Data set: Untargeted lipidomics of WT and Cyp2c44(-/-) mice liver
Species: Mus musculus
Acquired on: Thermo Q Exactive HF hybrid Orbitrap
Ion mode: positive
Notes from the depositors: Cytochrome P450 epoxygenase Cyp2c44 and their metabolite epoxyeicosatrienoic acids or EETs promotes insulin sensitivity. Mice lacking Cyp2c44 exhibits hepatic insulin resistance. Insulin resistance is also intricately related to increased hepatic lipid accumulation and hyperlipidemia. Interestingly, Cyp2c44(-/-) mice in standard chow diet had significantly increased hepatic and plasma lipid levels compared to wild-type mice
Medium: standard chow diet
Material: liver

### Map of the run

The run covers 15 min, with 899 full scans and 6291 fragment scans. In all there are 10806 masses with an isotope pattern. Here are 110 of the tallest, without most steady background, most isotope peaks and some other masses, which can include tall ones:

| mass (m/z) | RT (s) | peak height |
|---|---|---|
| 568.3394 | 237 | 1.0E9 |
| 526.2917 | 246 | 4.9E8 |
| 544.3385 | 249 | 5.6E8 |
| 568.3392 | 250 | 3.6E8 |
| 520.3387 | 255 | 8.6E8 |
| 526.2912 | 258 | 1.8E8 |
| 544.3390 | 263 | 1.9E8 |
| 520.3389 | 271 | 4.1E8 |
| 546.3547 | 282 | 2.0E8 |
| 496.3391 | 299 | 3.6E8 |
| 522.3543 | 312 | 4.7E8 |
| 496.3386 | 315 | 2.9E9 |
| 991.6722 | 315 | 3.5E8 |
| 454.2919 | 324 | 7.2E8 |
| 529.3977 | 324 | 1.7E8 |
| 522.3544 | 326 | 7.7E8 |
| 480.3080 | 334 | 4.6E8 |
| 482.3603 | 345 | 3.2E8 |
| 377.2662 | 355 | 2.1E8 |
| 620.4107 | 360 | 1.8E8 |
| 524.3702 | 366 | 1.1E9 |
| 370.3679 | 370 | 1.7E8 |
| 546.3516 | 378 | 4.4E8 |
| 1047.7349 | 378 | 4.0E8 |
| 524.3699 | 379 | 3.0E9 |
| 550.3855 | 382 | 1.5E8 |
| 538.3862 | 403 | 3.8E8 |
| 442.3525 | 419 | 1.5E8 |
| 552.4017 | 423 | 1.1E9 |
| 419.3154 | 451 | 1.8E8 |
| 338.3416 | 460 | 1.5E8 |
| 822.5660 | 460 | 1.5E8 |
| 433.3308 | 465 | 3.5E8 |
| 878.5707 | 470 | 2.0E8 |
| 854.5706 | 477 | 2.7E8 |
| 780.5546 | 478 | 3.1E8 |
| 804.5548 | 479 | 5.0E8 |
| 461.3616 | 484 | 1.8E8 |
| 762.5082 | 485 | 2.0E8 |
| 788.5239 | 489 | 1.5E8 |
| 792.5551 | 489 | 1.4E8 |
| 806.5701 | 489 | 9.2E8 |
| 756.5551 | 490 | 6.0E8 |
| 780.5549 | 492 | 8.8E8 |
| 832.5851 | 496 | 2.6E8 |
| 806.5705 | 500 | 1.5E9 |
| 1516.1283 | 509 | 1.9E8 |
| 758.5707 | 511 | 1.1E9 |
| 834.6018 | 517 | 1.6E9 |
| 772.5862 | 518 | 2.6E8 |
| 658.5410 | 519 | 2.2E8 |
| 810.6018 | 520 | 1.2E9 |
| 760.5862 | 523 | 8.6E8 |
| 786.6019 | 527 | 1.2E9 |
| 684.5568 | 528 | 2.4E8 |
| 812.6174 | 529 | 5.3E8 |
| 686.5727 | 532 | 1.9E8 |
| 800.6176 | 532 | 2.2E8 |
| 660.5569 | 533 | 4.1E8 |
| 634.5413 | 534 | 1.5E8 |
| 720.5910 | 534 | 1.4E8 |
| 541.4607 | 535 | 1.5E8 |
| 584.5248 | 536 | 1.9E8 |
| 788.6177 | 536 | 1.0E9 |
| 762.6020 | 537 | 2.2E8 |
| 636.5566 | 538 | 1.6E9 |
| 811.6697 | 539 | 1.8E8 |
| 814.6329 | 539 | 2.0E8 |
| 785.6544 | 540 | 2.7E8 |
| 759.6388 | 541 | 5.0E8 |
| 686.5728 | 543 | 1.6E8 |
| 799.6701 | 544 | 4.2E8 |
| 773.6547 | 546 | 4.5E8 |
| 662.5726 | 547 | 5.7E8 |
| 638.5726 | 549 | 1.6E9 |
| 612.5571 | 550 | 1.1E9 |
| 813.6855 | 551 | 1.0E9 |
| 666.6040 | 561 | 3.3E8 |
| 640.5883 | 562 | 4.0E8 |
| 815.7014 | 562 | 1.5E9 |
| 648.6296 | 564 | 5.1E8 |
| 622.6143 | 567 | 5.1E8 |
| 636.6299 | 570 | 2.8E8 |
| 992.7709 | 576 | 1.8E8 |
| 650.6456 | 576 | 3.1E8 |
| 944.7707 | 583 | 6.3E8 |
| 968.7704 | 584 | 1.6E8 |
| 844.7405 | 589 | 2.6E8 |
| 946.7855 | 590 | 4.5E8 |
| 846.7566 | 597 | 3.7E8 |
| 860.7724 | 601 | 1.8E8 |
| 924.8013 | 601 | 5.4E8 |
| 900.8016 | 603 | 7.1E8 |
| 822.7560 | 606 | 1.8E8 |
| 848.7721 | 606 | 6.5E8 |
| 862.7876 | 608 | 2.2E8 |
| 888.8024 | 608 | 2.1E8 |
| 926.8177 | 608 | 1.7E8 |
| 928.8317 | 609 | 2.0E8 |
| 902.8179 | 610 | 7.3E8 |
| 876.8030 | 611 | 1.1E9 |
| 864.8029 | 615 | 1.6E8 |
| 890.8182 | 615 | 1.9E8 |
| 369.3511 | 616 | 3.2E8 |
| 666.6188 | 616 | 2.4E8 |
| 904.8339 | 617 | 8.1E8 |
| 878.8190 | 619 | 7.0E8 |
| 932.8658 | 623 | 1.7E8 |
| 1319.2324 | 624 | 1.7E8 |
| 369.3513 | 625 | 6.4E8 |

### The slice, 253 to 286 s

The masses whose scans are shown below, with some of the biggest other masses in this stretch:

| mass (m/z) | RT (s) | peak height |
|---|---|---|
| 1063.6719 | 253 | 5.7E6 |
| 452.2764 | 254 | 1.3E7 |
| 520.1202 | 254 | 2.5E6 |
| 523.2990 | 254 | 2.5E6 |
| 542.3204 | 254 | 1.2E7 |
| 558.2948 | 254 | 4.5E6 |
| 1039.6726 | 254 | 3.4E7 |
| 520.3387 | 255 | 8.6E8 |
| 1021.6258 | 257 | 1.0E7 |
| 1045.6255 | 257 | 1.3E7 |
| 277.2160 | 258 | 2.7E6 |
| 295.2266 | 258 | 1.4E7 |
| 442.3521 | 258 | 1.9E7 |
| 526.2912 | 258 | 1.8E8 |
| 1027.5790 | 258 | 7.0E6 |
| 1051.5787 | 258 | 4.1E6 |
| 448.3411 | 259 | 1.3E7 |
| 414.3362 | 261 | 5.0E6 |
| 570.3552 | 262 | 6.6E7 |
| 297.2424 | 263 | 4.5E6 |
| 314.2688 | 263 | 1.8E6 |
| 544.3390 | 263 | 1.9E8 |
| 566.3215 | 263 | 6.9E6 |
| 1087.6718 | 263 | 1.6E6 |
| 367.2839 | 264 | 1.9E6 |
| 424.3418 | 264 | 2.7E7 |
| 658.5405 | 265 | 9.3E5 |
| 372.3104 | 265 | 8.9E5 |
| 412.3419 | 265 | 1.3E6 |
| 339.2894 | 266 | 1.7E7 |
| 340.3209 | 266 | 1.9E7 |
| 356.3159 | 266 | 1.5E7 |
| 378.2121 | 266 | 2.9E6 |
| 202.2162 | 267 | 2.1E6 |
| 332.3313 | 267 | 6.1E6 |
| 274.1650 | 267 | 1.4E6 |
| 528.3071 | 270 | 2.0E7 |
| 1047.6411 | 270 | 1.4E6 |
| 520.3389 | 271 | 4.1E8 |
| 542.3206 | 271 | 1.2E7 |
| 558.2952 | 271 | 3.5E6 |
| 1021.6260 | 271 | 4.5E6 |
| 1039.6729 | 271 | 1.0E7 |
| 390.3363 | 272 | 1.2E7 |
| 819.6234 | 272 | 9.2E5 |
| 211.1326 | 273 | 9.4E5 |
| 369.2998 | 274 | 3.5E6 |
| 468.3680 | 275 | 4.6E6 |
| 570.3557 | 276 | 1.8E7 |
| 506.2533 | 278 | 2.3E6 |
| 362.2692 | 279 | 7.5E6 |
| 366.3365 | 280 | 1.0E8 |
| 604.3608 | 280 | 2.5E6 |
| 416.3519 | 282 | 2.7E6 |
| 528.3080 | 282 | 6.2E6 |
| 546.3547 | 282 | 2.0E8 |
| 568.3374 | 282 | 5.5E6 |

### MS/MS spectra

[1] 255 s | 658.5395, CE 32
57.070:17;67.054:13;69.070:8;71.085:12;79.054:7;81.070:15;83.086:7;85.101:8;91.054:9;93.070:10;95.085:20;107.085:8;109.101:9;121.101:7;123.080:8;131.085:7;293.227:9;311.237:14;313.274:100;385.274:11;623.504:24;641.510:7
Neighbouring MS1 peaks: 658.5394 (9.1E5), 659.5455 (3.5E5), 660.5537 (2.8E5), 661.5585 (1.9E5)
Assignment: The fragments point to diacylglycerol: DG 16:0_22:6, C41H68O5, [M+NH4]+. Chain lengths come from the fragments; sn-positions and double-bond positions are open.
Fragment ions: 641.510 C41H69O5+ loss of NH3; 623.504 C41H67O4+ loss of H2O + NH3; 385.274 C25H37O3+; 313.274 C19H37O3+; 311.237 C22H31O+; 293.227 C22H29+; 131.085 C10H11+; 109.101 C8H13+; 107.085 C8H11+; 95.085 C7H11+; 93.070 C7H9+; 91.054 C7H7+; 85.101 C6H13+; 83.086 C6H11+; 81.070 C6H9+; 79.054 C6H7+; 71.085 C5H11+; 69.070 C5H9+; 67.054 C5H7+; 57.070 C4H9+

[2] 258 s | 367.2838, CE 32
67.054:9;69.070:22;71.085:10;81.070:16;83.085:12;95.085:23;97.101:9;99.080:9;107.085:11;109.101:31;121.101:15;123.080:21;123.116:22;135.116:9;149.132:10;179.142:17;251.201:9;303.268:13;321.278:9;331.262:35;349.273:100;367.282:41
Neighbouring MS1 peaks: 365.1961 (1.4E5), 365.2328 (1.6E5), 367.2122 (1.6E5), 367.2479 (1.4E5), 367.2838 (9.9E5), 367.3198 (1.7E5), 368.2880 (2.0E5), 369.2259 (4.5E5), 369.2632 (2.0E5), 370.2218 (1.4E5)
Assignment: Ion formula C22H39O4+; adduct and structure open. Confidence 0.98.
Fragment ions: 367.282 precursor; 349.273 C22H37O3+ loss of H2O; 331.262 C22H35O2+ loss of 2 H2O; 321.278 C21H37O2+ loss of CH2O2; 303.268 C21H35O+ loss of CH2O2 + H2O; 251.201 C16H27O2+ loss of C6H12O2; 179.142 C12H19O+ loss of C10H20O3; 149.132 C11H17+; 135.116 C10H15+; 109.101 C8H13+; 107.085 C8H11+; 99.080 C6H11O+; 97.101 C7H13+; 95.085 C7H11+; 83.085 C6H11+; 81.070 C6H9+; 71.085 C5H11+; 69.070 C5H9+; 67.054 C5H7+

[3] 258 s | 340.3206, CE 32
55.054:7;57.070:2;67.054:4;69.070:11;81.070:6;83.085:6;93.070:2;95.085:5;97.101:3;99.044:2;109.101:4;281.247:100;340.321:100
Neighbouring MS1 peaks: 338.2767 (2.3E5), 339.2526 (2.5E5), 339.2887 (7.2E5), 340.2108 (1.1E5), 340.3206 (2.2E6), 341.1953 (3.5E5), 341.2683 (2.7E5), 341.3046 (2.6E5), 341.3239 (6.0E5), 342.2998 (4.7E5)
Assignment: Probably FA 16:1 ester of choline, C21H42NO2, as [M]+. Confidence 0.78.
Fragment ions: 340.321 precursor; 281.247 C18H33O2+ loss of C3H9N; 95.085 C7H11+; 83.085 C6H11+; 81.070 C6H9+; 69.070 C5H9+; 67.054 C5H7+; 55.054 C4H7+

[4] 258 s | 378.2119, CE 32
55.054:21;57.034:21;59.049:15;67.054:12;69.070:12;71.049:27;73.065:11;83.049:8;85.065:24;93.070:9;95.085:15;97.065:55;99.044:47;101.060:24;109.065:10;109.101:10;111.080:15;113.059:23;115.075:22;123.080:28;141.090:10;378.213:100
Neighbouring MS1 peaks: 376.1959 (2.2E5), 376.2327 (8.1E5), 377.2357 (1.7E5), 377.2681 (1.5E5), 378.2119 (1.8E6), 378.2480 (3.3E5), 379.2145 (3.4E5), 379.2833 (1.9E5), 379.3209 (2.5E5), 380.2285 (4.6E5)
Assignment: Ion formula C17H32NO8+; adduct and structure open. This scan alone may not settle the call. Confidence 0.92.
Fragment ions: 378.213 precursor; 141.090 C8H13O2+; 115.075 C6H11O2+; 113.059 C6H9O2+; 111.080 C7H11O+; 109.101 C8H13+; 109.065 C7H9O+; 101.060 C5H9O2+; 99.044 C5H7O2+; 97.065 C6H9O+; 95.085 C7H11+; 93.070 C7H9+; 85.065 C5H9O+; 83.049 C5H7O+; 73.065 C4H9O+; 71.049 C4H7O+; 69.070 C5H9+; 67.054 C5H7+; 59.049 C3H7O+; 57.034 C3H5O+; 55.054 C4H7+

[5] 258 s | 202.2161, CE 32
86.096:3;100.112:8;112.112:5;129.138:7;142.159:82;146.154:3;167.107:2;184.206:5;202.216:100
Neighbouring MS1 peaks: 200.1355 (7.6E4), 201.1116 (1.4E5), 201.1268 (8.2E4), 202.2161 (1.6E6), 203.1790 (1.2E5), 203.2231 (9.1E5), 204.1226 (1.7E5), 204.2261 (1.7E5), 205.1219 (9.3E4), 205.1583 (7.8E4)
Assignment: Ion C12H28NO+, likely [M+H]+ of C12H27NO; structure open. Confidence 0.97. Class: Organonitrogen compounds.
Fragment ions: 202.216 precursor; 184.206 C12H26N+ loss of H2O; 146.154 C8H20NO+ loss of C4H8; 142.159 C9H20N+ loss of C3H8O; 100.112 C6H14N+ loss of C6H14O
Possible structures for C12H27NO [M+H]+ (probability): 0.16 4-(dibutylamino)butan-2-ol, CCCCN(CCCC)CCC(C)O (in silico); 0.84 other

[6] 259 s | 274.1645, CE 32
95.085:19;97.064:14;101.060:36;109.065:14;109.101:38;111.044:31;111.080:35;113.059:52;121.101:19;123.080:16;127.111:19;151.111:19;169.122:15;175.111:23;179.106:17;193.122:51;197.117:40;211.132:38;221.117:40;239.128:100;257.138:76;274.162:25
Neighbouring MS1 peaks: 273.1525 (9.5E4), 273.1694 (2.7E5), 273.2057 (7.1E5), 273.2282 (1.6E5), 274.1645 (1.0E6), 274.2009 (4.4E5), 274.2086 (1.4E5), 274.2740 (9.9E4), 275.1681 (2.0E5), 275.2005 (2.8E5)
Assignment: Ion C13H24NO5+, likely [M+NH4]+ of C13H20O5; structure open. Confidence 0.95.
Fragment ions: 274.162 precursor; 257.138 C13H21O5+ loss of NH3; 239.128 C13H19O4+ loss of H2O + NH3; 221.117 C13H17O3+ loss of 2 H2O + NH3; 211.132 C12H19O3+ loss of CH5NO2; 197.117 C11H17O3+ loss of C2H7NO2; 193.122 C12H17O2+; 179.106 C11H15O2+; 175.111 C12H15O+; 169.122 C10H17O2+ loss of C3H7NO3; 151.111 C10H15O+ loss of C3H9NO4; 127.111 C8H15O+ loss of C5H9NO4; 113.059 C6H9O2+ loss of C7H15NO3; 111.080 C7H11O+ loss of C6H13NO4; 111.044 C6H7O2+ loss of C7H17NO3; 109.101 C8H13+ loss of C5H11NO5; 109.065 C7H9O+ loss of C6H15NO4; 101.060 C5H9O2+ loss of C8H15NO3; 97.064 C6H9O+ loss of C7H15NO4; 95.085 C7H11+ loss of C6H13NO5
Possible structures for C13H20O5 [M+NH4]+ (probability): 0.20 CC1CC(C)(C2OC(=O)C(C)C(O)C2C)OC1=O; 0.08 CC(=O)C1(C)CC2(O)CC(C)(C(C)=O)OC2(C)O1; 0.72 other

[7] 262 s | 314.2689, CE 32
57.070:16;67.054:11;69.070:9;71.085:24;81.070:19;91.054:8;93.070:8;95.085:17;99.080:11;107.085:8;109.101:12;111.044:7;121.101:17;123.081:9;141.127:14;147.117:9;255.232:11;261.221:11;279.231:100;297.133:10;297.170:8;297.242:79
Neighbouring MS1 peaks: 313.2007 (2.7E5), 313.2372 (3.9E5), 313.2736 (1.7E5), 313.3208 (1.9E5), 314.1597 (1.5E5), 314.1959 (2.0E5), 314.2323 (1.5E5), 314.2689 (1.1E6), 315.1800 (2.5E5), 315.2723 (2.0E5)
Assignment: Ion C18H36NO3+, likely [M+NH4]+ of C18H32O3; structure open. Confidence 0.94.
Fragment ions: 297.242 C18H33O3+ loss of NH3; 279.231 C18H31O2+ loss of H2O + NH3; 261.221 C18H29O+ loss of 2 H2O + NH3; 255.232 C16H31O2+ loss of C2H5NO; 147.117 C11H15+; 141.127 C9H17O+ loss of C9H19NO2; 111.044 C6H7O2+; 109.101 C8H13+; 107.085 C8H11+; 99.080 C6H11O+; 95.085 C7H11+; 93.070 C7H9+; 91.054 C7H7+; 81.070 C6H9+; 71.085 C5H11+; 69.070 C5H9+; 67.054 C5H7+; 57.070 C4H9+

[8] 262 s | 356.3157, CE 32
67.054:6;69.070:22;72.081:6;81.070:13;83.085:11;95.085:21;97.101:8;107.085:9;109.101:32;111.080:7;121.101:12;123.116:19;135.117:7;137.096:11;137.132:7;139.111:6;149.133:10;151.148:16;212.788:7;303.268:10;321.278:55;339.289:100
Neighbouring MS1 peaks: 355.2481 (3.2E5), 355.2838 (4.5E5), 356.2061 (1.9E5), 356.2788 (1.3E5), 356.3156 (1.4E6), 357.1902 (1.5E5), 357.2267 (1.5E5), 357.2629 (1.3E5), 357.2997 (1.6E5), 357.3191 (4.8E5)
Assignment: Ion C21H42NO3+, likely [M+NH4]+ of C21H38O3; structure open. Confidence 0.92.
Fragment ions: 339.289 C21H39O3+ loss of NH3; 321.278 C21H37O2+ loss of H2O + NH3; 303.268 C21H35O+ loss of 2 H2O + NH3; 151.148 C11H19+; 149.133 C11H17+; 139.111 C9H15O+; 137.132 C10H17+; 137.096 C9H13O+; 135.117 C10H15+; 111.080 C7H11O+; 109.101 C8H13+; 107.085 C8H11+; 97.101 C7H13+; 95.085 C7H11+; 83.085 C6H11+; 81.070 C6H9+; 69.070 C5H9+; 67.054 C5H7+

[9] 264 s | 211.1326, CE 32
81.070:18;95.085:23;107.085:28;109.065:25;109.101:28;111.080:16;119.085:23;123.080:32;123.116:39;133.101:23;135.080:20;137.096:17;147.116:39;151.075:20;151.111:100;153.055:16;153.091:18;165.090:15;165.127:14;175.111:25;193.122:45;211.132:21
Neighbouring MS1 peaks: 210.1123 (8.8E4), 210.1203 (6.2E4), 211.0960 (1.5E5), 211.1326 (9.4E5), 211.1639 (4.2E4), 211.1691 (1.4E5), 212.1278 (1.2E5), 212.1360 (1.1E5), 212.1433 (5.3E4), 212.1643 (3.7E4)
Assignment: Ion formula C12H19O3+; adduct and structure open. Confidence 1.00.
Fragment ions: 211.132 precursor; 193.122 C12H17O2+ loss of H2O; 175.111 C12H15O+ loss of 2 H2O; 165.127 C11H17O+ loss of CH2O2; 165.090 C10H13O2+ loss of C2H6O; 153.091 C9H13O2+ loss of C3H6O; 153.055 C8H9O3+ loss of C4H10; 151.111 C10H15O+ loss of C2H4O2; 151.075 C9H11O2+ loss of C3H8O; 147.116 C11H15+ loss of CH2O2 + H2O; 137.096 C9H13O+ loss of C3H6O2; 135.080 C9H11O+ loss of C3H8O2; 133.101 C10H13+ loss of C2H6O3; 119.085 C9H11+ loss of C3H8O3; 111.080 C7H11O+ loss of C5H8O2; 109.101 C8H13+ loss of C4H6O3; 109.065 C7H9O+ loss of C5H10O2; 107.085 C8H11+ loss of C4H8O3; 95.085 C7H11+ loss of C5H8O3; 81.070 C6H9+ loss of C6H10O3

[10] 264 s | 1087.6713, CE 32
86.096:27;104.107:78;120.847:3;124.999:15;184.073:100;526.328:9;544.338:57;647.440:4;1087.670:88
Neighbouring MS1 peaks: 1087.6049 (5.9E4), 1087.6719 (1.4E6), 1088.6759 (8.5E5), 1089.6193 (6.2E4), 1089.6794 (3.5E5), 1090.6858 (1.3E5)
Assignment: Tentative composition C56H101N2O14P2+. Confidence 0.59.
Fragment ions: 1087.670 precursor; 184.073 C5H15NO4P+; 124.999 C2H6O4P+; 104.107 C5H14NO+; 86.096 C5H12N+

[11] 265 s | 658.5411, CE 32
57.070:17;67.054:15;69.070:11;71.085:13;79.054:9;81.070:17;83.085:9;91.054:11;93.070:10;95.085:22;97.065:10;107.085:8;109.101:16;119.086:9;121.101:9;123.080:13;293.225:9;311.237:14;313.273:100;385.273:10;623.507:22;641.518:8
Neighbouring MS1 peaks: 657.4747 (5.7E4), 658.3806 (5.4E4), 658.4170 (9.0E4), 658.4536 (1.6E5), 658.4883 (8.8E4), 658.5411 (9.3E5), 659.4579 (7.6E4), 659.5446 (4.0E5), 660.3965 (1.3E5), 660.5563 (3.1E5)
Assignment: DG 16:0_22:6, C41H68O5, [M+NH4]+; diacylglycerol by its class-specific fragments.
Fragment ions: 385.273 C25H37O3+; 313.273 C19H37O3+; 311.237 C22H31O+; 293.225 C22H29+; 119.086 C9H11+; 109.101 C8H13+; 107.085 C8H11+; 97.065 C6H9O+; 95.085 C7H11+; 93.070 C7H9+; 91.054 C7H7+; 83.085 C6H11+; 81.070 C6H9+; 79.054 C6H7+; 71.085 C5H11+; 69.070 C5H9+; 67.054 C5H7+; 57.070 C4H9+

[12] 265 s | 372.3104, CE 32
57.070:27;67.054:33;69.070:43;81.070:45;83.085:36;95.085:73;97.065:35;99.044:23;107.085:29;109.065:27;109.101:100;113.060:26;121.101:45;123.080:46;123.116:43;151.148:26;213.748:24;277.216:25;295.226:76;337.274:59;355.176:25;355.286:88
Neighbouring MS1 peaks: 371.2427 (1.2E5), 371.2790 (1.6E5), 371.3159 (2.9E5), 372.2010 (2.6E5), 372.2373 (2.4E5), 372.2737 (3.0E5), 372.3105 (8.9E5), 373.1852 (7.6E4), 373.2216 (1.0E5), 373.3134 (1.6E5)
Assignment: Ion formula C21H42NO4+; adduct and structure open. Confidence 1.00.
Fragment ions: 355.286 C21H39O4+ loss of NH3; 337.274 C21H37O3+ loss of H2O + NH3; 295.226 C18H31O3+; 277.216 C18H29O2+; 151.148 C11H19+; 113.060 C6H9O2+; 109.101 C8H13+; 109.065 C7H9O+; 107.085 C8H11+; 99.044 C5H7O2+; 97.065 C6H9O+; 95.085 C7H11+; 83.085 C6H11+; 81.070 C6H9+; 69.070 C5H9+; 67.054 C5H7+; 57.070 C4H9+

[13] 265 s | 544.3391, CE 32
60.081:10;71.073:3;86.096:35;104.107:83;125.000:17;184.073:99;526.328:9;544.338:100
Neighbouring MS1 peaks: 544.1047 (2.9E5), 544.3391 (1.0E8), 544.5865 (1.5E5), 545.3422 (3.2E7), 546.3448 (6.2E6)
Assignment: LPC 20:4, C28H50NO7P, [M+H]+; lysophosphatidylcholine by its class-specific fragments.
Fragment ions: 544.338 precursor; 526.328 C28H49NO6P+ loss of H2O; 184.073 C5H15NO4P+; 125.000 C2H6O4P+; 104.107 C5H14NO+; 86.096 C5H12N+; 60.081 C3H10N+

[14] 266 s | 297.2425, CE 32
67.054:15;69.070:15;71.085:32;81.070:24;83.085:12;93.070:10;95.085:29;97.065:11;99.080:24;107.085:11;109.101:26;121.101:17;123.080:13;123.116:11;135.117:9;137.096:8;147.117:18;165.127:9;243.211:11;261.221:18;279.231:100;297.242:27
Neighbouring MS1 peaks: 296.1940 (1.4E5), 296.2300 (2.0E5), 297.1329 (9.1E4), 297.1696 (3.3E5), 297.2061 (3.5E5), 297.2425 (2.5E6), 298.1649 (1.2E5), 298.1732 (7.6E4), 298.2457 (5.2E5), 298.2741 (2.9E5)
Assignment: Ion formula C18H33O3+; adduct and structure open. Confidence 0.99.
Fragment ions: 297.242 precursor; 279.231 C18H31O2+ loss of H2O; 261.221 C18H29O+ loss of 2 H2O; 243.211 C18H27+ loss of 3 H2O; 165.127 C11H17O+ loss of C7H16O2; 147.117 C11H15+; 137.096 C9H13O+ loss of C9H20O2; 135.117 C10H15+ loss of C8H18O3; 109.101 C8H13+ loss of C10H20O3; 107.085 C8H11+ loss of C10H22O3; 99.080 C6H11O+ loss of C12H22O2; 97.065 C6H9O+; 95.085 C7H11+; 93.070 C7H9+; 83.085 C6H11+; 81.070 C6H9+; 71.085 C5H11+; 69.070 C5H9+; 67.054 C5H7+

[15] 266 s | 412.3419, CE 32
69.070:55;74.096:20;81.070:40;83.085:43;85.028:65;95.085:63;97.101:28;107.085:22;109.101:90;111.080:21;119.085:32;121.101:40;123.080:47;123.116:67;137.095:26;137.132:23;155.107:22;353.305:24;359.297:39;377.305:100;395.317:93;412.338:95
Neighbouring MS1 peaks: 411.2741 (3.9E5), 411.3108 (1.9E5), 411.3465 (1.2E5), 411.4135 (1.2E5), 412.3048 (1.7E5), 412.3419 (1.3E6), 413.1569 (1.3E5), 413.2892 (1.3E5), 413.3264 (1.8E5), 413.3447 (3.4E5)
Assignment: Ion formula C24H46NO4+; adduct and structure open. Confidence 0.92.
Fragment ions: 412.338 precursor; 395.317 C24H43O4+ loss of NH3; 377.305 C24H41O3+ loss of H2O + NH3; 353.305 C22H41O3+ loss of C2H5NO; 155.107 C9H15O2+; 137.132 C10H17+; 137.095 C9H13O+; 119.085 C9H11+; 111.080 C7H11O+; 109.101 C8H13+; 107.085 C8H11+; 97.101 C7H13+; 95.085 C7H11+; 85.028 C4H5O2+; 83.085 C6H11+; 81.070 C6H9+; 69.070 C5H9+

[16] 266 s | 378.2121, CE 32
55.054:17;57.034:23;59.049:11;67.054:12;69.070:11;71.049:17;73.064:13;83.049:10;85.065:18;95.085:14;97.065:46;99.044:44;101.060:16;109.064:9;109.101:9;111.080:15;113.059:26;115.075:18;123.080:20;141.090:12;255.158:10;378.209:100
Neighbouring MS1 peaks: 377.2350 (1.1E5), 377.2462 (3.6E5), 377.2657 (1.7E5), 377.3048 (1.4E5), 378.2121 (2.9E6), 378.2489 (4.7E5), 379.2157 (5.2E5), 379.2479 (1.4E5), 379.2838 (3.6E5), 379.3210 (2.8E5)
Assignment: Ion C17H32NO8+, likely [M+NH4]+ of C17H28O8; structure open. This scan alone may not settle the call. Confidence 0.76.
Fragment ions: 378.209 precursor; 255.158 C14H23O4+ loss of C3H9NO4; 141.090 C8H13O2+; 115.075 C6H11O2+; 113.059 C6H9O2+; 111.080 C7H11O+; 109.101 C8H13+; 109.064 C7H9O+; 101.060 C5H9O2+; 99.044 C5H7O2+; 97.065 C6H9O+; 95.085 C7H11+; 85.065 C5H9O+; 83.049 C5H7O+; 73.064 C4H9O+; 71.049 C4H7O+; 69.070 C5H9+; 67.054 C5H7+; 59.049 C3H7O+; 57.034 C3H5O+; 55.054 C4H7+

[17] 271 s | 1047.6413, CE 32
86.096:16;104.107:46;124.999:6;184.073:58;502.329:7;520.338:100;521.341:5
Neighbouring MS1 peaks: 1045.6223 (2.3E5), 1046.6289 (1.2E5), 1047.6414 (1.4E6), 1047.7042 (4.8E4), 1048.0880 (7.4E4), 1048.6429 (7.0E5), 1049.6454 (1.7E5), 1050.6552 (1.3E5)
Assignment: Fragments with one fitting formula: 104.107 C5H14NO+, 86.096 C5H12N+. Commonly read as 104.107 (choline), though other structures fit.

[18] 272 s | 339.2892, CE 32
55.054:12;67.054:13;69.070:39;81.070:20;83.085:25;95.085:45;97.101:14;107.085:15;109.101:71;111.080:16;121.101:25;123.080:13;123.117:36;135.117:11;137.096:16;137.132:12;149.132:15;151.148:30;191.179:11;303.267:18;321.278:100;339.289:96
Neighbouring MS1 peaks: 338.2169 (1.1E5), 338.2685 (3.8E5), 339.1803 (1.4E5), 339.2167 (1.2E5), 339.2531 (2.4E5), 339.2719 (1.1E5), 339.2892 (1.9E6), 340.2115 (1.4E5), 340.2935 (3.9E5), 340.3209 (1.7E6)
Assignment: Elutes with scan 8, and together they fit one molecule, C21H38O3, as [M+NH4]+ there and [M+H]+ here. The ion is then C21H39O3+.
Fragment ions: 339.289 precursor; 321.278 C21H37O2+ loss of H2O; 303.267 C21H35O+ loss of 2 H2O; 191.179 C14H23+ loss of C7H16O3; 151.148 C11H19+ loss of C10H20O3; 149.132 C11H17+ loss of C10H22O3; 137.132 C10H17+; 137.096 C9H13O+; 135.117 C10H15+; 111.080 C7H11O+; 109.101 C8H13+; 107.085 C8H11+; 97.101 C7H13+; 95.085 C7H11+; 83.085 C6H11+; 81.070 C6H9+; 69.070 C5H9+; 67.054 C5H7+; 55.054 C4H7+

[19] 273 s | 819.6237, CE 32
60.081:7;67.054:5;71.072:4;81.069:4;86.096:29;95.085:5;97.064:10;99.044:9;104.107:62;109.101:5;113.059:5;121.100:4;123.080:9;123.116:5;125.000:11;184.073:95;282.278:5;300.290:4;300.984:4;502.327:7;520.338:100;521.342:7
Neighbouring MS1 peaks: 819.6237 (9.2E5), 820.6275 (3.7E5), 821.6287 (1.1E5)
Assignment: Probably PC 36:2;O, C44H84NO9P, as [M+NH4]+. Confidence 0.74.
Fragment ions: 520.338 C26H51NO7P+; 502.327 C26H49NO6P+; 300.290 C18H38NO2+; 282.278 C18H36NO+; 184.073 C5H15NO4P+; 125.000 C2H6O4P+; 113.059 C6H9O2+; 109.101 C8H13+; 104.107 C5H14NO+; 99.044 C5H7O2+; 97.064 C6H9O+; 95.085 C7H11+; 86.096 C5H12N+; 81.069 C6H9+; 67.054 C5H7+; 60.081 C3H10N+

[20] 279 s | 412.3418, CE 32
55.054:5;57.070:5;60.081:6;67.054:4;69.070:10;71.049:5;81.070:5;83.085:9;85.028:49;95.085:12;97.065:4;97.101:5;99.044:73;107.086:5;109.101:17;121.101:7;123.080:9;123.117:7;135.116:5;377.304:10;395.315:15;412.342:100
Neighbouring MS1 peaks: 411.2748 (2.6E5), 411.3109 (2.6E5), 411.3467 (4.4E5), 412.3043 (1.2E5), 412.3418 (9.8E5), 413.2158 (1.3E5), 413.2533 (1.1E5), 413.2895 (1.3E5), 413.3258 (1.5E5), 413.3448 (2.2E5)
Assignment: Lipid: CAR 17:1 (C24H45NO4, [M+H]+). The chain is known only by its carbons and double bonds.
Fragment ions: 412.342 precursor; 395.315 C24H43O4+ loss of NH3; 377.304 C24H41O3+ loss of H2O + NH3; 135.116 C10H15+; 109.101 C8H13+; 107.086 C8H11+; 99.044 C5H7O2+; 97.101 C7H13+; 97.065 C6H9O+; 95.085 C7H11+; 85.028 C4H5O2+; 83.085 C6H11+; 81.070 C6H9+; 71.049 C4H7O+; 69.070 C5H9+; 67.054 C5H7+; 60.081 C3H10N+; 57.070 C4H9+; 55.054 C4H7+

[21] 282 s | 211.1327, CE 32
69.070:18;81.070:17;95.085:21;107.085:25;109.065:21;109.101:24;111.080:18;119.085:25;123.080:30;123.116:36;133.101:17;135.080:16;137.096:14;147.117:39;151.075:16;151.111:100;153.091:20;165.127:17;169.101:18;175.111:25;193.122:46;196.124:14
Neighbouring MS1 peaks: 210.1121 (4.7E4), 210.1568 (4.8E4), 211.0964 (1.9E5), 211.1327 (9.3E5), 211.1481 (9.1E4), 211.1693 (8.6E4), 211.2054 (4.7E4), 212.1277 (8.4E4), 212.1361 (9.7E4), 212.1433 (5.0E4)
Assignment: Ion formula C12H19O3+; adduct and structure open. Confidence 1.00.
Fragment ions: 193.122 C12H17O2+ loss of H2O; 175.111 C12H15O+ loss of 2 H2O; 165.127 C11H17O+ loss of CH2O2; 153.091 C9H13O2+ loss of C3H6O; 151.111 C10H15O+ loss of C2H4O2; 151.075 C9H11O2+ loss of C3H8O; 147.117 C11H15+ loss of CH2O2 + H2O; 137.096 C9H13O+ loss of C3H6O2; 135.080 C9H11O+ loss of C3H8O2; 133.101 C10H13+ loss of C2H6O3; 119.085 C9H11+ loss of C3H8O3; 111.080 C7H11O+ loss of C5H8O2; 109.101 C8H13+ loss of C4H6O3; 109.065 C7H9O+ loss of C5H10O2; 107.085 C8H11+ loss of C4H8O3; 95.085 C7H11+ loss of C5H8O3; 81.070 C6H9+ loss of C6H10O3; 69.070 C5H9+ loss of C7H10O3

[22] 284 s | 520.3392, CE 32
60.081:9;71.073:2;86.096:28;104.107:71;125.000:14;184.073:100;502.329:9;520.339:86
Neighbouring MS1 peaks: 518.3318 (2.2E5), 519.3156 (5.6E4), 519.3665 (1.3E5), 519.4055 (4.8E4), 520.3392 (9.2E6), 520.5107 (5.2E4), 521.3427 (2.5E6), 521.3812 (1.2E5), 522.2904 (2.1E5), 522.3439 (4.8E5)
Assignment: Fragments are those of a lysophosphatidylcholine. Mass fits LPC 18:2, C26H50NO7P, as [M+H]+.
Fragment ions: 520.339 precursor; 502.329 C26H49NO6P+ loss of H2O; 184.073 C5H15NO4P+; 125.000 C2H6O4P+; 104.107 C5H14NO+; 86.096 C5H12N+; 60.081 C3H10N+

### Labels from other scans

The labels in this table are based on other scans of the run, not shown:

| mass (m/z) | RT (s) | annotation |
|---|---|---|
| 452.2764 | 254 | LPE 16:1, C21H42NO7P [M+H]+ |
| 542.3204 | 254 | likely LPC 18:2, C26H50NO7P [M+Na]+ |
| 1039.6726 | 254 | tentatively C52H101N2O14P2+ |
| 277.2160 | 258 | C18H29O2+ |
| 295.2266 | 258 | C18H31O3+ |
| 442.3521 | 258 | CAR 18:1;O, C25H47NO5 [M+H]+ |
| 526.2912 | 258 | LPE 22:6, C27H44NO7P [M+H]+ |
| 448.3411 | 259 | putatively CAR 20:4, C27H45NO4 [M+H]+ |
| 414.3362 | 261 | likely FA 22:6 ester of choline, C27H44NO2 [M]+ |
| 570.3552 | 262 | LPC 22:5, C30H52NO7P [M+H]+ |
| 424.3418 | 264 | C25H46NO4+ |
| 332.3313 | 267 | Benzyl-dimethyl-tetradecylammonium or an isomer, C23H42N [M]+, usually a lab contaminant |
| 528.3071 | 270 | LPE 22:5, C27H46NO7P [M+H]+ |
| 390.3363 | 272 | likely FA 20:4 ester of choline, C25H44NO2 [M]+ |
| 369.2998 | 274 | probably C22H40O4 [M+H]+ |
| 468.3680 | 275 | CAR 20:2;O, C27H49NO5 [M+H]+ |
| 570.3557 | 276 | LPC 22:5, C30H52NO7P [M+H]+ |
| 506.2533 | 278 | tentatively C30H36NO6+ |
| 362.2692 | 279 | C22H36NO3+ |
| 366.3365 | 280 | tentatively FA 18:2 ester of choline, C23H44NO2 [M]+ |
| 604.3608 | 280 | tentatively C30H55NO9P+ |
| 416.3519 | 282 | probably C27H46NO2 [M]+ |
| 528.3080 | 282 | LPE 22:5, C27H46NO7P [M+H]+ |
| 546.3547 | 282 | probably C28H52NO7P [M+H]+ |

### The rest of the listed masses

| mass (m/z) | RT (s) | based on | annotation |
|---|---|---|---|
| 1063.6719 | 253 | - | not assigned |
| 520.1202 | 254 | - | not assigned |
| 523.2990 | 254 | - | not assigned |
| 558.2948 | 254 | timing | probably [M+K]+ of the molecule that gives 542.3204 (likely LPC 18:2) |
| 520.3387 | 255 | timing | probably [M+H]+ of the molecule that gives 542.3204 (likely LPC 18:2) |
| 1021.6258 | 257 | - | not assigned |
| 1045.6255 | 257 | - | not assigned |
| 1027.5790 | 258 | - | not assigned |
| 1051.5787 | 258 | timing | probably [2M+H]+ of the molecule that gives 526.2912 (LPE 22:6) |
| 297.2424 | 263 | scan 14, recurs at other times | C18H33O3+ (perhaps background, or a peak's tail) |
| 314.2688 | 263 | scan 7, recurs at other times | probably C18H32O3 [M+NH4]+ (perhaps background, or a peak's tail) |
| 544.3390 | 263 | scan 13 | LPC 20:4, C28H50NO7P [M+H]+ |
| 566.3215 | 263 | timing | probably [M+Na]+ of the molecule that gives 544.3390 (LPC 20:4) |
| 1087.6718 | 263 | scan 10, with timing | probably [2M+H]+ of the molecule that gives 544.3390 (LPC 20:4) |
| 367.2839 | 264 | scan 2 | C22H39O4+ |
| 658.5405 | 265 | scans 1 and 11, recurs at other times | DG 16:0_22:6, C41H68O5 [M+NH4]+ (perhaps background, or a peak's tail) |
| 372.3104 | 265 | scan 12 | C21H42NO4+ |
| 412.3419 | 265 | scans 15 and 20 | CAR 17:1, C24H45NO4 [M+H]+ |
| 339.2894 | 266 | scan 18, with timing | probably [M+H]+ of the molecule that gives 356.3159 (C21H38O3) |
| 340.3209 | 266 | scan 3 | likely FA 16:1 ester of choline, C21H42NO2 [M]+ |
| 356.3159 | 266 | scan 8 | probably C21H38O3 [M+NH4]+ |
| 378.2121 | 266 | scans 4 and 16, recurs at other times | probably C17H28O8 [M+NH4]+ (perhaps background, or a peak's tail) |
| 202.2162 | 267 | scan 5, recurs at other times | probably C12H27NO [M+H]+ (perhaps background, or a peak's tail) |
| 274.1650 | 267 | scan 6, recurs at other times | probably C13H20O5 [M+NH4]+ (perhaps background, or a peak's tail) |
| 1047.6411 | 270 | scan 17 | not assigned |
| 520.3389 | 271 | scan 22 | LPC 18:2, C26H50NO7P [M+H]+ |
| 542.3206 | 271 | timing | probably [M+Na]+ of the molecule that gives 520.3389 (LPC 18:2) |
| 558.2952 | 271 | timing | probably [M+K]+ of the molecule that gives 520.3389 (LPC 18:2) |
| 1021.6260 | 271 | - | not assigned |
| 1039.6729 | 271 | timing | probably [2M+H]+ of the molecule that gives 520.3389 (LPC 18:2) |
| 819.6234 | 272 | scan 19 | likely PC 36:2;O, C44H84NO9P [M+NH4]+ |
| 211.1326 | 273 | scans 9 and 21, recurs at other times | C12H19O3+ (perhaps background, or a peak's tail) |
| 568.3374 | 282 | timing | probably [M+Na]+ of the molecule that gives 546.3547 (C28H52NO7P) |

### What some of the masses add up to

- At 254 s, 3 masses probably come from one molecule, likely LPC 18:2 (C26H50NO7P): 542.3204 [M+Na]+, 520.3387 [M+H]+ and 558.2948 [M+K]+.
- At 258 s, 2 masses probably come from one molecule, LPE 22:6 (C27H44NO7P): 526.2912 [M+H]+ and 1051.5787 [2M+H]+.
- At 263 s, 3 masses probably come from one molecule, LPC 20:4 (C28H50NO7P): 544.3390 [M+H]+, 566.3215 [M+Na]+ and 1087.6718 [2M+H]+.
- At 266 s, 2 masses probably come from one molecule, C21H38O3: 356.3159 [M+NH4]+ and 339.2894 [M+H]+.
- At 271 s, 4 masses probably come from one molecule, LPC 18:2 (C26H50NO7P): 520.3389 [M+H]+, 542.3206 [M+Na]+, 558.2952 [M+K]+ and 1039.6729 [2M+H]+.
- At 282 s, 2 masses probably come from one molecule, C28H52NO7P: 546.3547 [M+H]+ and 568.3374 [M+Na]+.